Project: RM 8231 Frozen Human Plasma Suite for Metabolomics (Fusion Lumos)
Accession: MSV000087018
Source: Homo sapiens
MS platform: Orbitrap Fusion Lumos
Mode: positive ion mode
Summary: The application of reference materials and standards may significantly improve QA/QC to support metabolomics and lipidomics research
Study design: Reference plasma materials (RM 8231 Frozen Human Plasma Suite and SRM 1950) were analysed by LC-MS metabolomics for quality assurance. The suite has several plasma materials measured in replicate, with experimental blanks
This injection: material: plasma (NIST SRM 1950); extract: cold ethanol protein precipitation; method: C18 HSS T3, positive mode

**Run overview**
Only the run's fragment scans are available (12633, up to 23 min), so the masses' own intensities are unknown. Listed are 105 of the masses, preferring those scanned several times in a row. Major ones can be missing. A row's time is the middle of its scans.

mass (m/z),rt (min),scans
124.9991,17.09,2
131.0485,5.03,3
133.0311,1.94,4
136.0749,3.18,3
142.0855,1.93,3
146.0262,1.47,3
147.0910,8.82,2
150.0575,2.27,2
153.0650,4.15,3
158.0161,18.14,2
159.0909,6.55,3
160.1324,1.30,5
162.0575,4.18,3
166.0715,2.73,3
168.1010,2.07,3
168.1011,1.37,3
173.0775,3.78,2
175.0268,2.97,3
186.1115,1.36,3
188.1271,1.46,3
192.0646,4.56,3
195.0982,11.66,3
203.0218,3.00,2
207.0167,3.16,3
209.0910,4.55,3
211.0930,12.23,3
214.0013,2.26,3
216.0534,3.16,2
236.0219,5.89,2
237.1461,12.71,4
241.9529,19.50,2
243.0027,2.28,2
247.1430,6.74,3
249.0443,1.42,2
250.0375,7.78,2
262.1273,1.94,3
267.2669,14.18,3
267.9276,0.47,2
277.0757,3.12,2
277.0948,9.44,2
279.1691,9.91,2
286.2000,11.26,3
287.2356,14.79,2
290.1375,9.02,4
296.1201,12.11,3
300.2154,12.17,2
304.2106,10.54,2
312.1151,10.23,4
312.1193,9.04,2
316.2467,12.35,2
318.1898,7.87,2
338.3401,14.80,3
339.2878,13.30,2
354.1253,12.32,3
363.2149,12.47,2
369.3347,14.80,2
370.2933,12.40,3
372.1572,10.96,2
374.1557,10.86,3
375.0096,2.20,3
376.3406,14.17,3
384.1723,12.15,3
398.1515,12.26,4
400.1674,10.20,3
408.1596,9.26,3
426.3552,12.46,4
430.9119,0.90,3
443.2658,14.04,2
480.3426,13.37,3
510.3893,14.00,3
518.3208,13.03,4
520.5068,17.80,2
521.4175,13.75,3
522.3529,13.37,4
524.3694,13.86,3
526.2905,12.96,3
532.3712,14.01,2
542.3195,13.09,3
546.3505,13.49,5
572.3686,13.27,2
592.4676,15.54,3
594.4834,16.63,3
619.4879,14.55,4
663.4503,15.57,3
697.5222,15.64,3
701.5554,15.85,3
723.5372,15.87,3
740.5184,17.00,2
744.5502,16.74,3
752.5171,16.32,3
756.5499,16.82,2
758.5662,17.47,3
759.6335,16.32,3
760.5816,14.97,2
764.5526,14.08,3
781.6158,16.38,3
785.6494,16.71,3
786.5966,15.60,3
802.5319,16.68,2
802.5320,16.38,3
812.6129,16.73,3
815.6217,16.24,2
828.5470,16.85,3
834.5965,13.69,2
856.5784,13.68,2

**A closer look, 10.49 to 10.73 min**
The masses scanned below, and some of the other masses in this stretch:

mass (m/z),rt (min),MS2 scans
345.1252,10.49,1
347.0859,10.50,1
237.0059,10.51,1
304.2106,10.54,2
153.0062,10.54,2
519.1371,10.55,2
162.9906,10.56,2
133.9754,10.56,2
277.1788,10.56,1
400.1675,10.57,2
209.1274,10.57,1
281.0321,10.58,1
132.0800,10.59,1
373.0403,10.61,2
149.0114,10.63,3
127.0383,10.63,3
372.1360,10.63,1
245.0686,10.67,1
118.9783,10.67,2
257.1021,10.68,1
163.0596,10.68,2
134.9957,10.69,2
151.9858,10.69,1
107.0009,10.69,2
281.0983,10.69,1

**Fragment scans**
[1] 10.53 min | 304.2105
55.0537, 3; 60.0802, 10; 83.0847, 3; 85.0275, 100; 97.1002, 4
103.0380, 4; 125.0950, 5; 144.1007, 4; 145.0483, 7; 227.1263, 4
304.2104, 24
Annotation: [M+H]+ of CAR 8:0;O, C15H29NO5 (rule-based lipid annotation).
Peaks: 60.0802: C3H10N+; 85.0275: C4H5O2+; 125.0950: C8H13O+; 145.0483: C6H9O4+; 304.2104: C15H30NO5+ (precursor)

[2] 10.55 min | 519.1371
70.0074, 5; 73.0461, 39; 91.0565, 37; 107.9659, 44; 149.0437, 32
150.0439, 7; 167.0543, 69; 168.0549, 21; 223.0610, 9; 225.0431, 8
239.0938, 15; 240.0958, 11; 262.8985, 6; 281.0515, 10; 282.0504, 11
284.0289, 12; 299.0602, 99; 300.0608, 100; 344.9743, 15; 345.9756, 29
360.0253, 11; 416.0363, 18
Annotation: Reads as siloxane background ion.

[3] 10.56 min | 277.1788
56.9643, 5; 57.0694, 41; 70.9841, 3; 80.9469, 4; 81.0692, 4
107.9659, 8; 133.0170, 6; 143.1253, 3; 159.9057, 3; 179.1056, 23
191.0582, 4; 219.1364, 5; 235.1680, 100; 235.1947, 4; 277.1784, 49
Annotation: Tentatively (2,6-ditert-butyl-4-formylphenyl) acetate, CC(=O)Oc1c(C(C)(C)C)cc(C=O)cc1C(C)(C)C or a related isomer (C17H24O3, [M+H]+).
Peaks: 57.0694: C4H9+; 81.0692: C6H9+; 179.1056: C11H15O2+; 219.1364: C14H19O2+; 235.1680: C15H23O2+; 277.1784: C17H25O3+ (precursor)
Candidates for C17H24O3 [M+H]+, with the chance of each: (2,6-ditert-butyl-4-formylphenyl) acetate, CC(=O)Oc1c(C(C)(C)C)cc(C=O)cc1C(C)(C)C: 0.29; (2,4-ditert-butyl-6-formylphenyl) acetate, CC(=O)Oc1c(C=O)cc(C(C)(C)C)cc1C(C)(C)C: 0.05; (3,6-ditert-butyl-2-formylphenyl) acetate, CC(=O)Oc1c(C(C)(C)C)ccc(C(C)(C)C)c1C=O: 0.03; CC(=O)OC=C1C=C(C(C)(C)C)C(=O)C(C(C)(C)C)=C1: 0.03; other: 0.60

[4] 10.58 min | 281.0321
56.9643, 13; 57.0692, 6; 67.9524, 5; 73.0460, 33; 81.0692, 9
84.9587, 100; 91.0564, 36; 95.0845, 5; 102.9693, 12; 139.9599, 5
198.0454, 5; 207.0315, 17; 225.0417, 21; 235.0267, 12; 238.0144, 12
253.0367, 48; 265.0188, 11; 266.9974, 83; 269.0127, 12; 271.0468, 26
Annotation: Reads as calcium adduct ion (CaC11H13O6+).

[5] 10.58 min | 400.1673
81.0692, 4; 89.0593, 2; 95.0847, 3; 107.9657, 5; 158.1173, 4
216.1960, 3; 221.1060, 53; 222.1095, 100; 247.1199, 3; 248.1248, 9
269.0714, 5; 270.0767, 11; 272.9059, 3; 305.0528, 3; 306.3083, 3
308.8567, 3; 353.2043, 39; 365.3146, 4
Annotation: Composition C21H26N3O3S+; not identified further. This scan alone may not settle the call.

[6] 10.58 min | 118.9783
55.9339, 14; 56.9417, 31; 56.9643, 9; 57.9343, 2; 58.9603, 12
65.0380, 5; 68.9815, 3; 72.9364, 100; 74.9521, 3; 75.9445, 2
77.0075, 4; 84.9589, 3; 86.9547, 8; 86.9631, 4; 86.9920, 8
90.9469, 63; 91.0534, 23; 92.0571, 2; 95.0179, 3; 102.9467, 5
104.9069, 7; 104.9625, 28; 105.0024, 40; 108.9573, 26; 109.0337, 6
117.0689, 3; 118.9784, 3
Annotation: Reads as iron adduct ion (FeC2H7O2+).

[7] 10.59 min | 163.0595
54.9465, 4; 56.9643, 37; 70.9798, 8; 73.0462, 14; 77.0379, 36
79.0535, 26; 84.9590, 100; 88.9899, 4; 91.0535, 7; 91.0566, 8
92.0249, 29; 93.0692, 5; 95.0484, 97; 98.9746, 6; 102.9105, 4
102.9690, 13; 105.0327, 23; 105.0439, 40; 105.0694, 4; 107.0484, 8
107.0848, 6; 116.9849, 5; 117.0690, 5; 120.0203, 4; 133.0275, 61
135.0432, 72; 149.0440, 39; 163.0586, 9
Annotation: Tentative composition C6H11O5+.

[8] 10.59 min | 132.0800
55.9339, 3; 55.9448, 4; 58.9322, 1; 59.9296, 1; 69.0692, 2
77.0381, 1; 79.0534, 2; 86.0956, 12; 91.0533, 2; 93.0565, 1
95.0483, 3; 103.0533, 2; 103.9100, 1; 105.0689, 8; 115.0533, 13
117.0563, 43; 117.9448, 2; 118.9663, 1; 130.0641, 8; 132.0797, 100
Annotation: Composition C9H10N+; not identified further.
Peaks: 79.0534: C6H7+; 91.0533: C7H7+; 103.0533: C8H7+; 105.0689: C8H9+; 115.0533: C9H7+; 117.0563: C8H7N+•; 132.0797: C9H10N+ (precursor)

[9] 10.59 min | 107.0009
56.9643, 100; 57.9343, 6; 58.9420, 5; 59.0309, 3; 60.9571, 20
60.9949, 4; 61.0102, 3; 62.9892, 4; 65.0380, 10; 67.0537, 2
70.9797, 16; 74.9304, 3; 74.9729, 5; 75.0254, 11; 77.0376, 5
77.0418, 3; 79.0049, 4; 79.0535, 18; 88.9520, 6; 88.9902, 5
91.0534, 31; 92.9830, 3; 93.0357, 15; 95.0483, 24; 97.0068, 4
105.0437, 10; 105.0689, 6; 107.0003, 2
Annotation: Neutral losses: 2 H2O to 70.9797. No confident formula. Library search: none.

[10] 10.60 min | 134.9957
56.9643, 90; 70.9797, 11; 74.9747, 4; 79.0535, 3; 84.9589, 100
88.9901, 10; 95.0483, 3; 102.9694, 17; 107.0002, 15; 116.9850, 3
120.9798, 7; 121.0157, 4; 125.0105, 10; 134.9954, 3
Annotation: Reads as calcium adduct ion (CaC2H7O4+).

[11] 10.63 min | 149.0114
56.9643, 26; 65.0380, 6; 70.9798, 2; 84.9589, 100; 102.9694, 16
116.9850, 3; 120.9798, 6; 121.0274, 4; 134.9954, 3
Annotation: Reads as calcium adduct ion (CaC3H9O4+).

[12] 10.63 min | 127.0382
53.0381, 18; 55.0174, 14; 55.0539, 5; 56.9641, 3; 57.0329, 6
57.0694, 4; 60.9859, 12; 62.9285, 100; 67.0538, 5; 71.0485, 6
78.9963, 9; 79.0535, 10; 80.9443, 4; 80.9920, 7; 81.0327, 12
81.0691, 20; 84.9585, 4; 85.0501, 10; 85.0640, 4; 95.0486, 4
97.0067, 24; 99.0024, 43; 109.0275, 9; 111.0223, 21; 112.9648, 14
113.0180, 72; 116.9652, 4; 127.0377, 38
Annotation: Tentative composition C6H7O3+. Much of the strong signal is not assigned to this ion.

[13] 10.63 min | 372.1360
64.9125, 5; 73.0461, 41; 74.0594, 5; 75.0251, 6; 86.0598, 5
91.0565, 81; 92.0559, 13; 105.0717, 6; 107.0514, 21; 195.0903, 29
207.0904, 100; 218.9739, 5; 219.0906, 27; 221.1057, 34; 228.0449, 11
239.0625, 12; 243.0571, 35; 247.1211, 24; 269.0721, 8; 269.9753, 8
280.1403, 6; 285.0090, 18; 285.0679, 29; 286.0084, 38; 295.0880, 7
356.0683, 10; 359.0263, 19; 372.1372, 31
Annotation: Small ions: 86.0598 C4H8NO+, 74.0594 C3H8NO+. No confident formula. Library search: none.

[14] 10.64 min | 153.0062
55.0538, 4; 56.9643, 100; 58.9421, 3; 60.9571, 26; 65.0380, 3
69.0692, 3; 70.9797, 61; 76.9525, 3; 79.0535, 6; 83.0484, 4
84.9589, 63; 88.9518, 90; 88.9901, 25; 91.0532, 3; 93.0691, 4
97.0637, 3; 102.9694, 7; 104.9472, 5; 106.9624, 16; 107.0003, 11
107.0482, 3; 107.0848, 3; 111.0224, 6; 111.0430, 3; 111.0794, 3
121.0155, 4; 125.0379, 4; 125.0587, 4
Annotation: Neutral losses: CH2O2 to 107.0003, CH2O2 + H2O to 88.9901. No confident formula. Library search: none.

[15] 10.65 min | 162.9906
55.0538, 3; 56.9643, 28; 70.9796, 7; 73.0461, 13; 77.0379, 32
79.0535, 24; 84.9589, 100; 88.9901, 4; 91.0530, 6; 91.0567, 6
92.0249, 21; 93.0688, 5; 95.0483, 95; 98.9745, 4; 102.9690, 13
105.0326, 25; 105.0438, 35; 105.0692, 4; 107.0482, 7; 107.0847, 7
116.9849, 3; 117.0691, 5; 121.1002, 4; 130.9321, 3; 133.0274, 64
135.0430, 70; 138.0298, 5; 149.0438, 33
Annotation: Reads as calcium adduct ion (CaC3H7O5+).

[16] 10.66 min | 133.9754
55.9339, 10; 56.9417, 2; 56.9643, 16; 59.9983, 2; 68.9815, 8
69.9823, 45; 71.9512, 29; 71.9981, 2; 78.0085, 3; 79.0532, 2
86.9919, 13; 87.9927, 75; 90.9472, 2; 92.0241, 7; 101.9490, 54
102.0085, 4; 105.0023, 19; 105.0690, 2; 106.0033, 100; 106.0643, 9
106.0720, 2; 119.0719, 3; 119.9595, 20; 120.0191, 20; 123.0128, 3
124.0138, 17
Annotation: Neutral losses: CH4O to 101.9490. No confident formula. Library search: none.

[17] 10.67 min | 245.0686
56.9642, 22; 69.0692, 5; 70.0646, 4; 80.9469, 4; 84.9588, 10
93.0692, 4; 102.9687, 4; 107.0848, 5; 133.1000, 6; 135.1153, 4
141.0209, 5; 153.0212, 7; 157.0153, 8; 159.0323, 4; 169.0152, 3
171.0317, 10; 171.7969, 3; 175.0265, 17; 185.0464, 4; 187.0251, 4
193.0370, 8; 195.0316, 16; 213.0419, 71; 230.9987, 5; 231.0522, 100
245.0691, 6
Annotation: Neutral losses: CH4O to 213.0419. Formula candidates: C7H19O5P2+ 0.15. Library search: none.

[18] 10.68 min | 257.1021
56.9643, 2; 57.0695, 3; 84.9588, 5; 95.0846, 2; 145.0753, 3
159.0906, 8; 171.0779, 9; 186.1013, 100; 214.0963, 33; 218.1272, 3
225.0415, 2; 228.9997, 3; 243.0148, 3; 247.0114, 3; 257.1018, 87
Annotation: [M+H]+ of C13H12N4O2, probably Lumiflavin, Cc1cc2nc3c(O)nc(=O)nc-3n(C)c2cc1C. Likely class: Pteridines and derivatives.
Peaks: 159.0906: C10H11N2+; 186.1013: C11H12N3+; 214.0963: C12H12N3O+; 257.1018: C13H13N4O2+ (precursor)
Candidates for C13H12N4O2 [M+H]+, with the chance of each: Lumiflavin, Cc1cc2nc3c(O)nc(=O)nc-3n(C)c2cc1C: 0.71; other: 0.29

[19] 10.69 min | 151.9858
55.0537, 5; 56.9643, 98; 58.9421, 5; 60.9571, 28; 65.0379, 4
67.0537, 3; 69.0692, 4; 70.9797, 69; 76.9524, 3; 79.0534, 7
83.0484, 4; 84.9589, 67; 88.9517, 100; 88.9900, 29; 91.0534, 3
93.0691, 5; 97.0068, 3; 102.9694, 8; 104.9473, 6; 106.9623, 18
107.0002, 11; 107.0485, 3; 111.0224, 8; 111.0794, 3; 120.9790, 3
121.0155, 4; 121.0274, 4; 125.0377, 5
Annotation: No confident formula. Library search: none.

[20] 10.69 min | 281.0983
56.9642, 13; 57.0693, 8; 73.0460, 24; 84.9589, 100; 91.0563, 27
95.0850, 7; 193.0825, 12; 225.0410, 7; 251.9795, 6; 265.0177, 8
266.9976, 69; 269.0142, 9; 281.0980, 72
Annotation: Reads as calcium adduct ion (CaC12H21N2OS+).

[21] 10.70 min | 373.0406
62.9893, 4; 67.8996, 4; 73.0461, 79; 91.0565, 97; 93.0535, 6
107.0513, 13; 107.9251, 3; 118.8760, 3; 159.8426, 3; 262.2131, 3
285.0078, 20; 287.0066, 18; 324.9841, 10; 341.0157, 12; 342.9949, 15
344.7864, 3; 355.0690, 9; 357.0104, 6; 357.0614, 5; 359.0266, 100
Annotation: Reads as siloxane background ion.

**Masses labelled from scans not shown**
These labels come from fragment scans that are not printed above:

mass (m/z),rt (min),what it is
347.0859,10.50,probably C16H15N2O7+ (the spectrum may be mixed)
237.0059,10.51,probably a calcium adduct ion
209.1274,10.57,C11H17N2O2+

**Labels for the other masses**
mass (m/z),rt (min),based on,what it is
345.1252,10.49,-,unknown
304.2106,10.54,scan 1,"CAR 8:0;O, C15H29NO5 [M+H]+"
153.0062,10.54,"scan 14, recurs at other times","unknown (perhaps background, or a peak's tail)"
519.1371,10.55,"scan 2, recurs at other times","probably a siloxane background ion (perhaps background, or a peak's tail)"
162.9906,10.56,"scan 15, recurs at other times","probably a calcium adduct ion (perhaps background, or a peak's tail)"
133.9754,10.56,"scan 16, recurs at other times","unknown (perhaps background, or a peak's tail)"
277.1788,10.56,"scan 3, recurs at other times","tentatively (2,6-ditert-butyl-4-formylphenyl) acetate or an isomer, C17H24O3 [M+H]+, usually a lab contaminant (perhaps background, or a peak's tail)"
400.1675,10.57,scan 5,probably C21H26N3O3S+
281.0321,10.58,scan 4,probably a calcium adduct ion
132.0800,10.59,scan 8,C9H10N+
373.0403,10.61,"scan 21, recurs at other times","probably a siloxane background ion (perhaps background, or a peak's tail)"
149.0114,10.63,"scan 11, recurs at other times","probably a calcium adduct ion (perhaps background, or a peak's tail)"
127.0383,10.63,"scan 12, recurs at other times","tentatively C6H7O3+ (the spectrum may be mixed) (perhaps background, or a peak's tail)"
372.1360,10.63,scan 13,unknown
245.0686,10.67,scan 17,unknown
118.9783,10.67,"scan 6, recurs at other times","probably an iron adduct ion (perhaps background, or a peak's tail)"
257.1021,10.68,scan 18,"likely Lumiflavin, C13H12N4O2 [M+H]+"
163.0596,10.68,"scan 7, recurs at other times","tentatively C6H11O5+ (perhaps background, or a peak's tail)"
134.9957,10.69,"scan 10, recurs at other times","probably a calcium adduct ion (perhaps background, or a peak's tail)"
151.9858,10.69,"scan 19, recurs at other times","unknown (perhaps background, or a peak's tail)"
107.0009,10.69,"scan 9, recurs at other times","unknown (perhaps background, or a peak's tail)"
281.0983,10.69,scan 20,probably a calcium adduct ion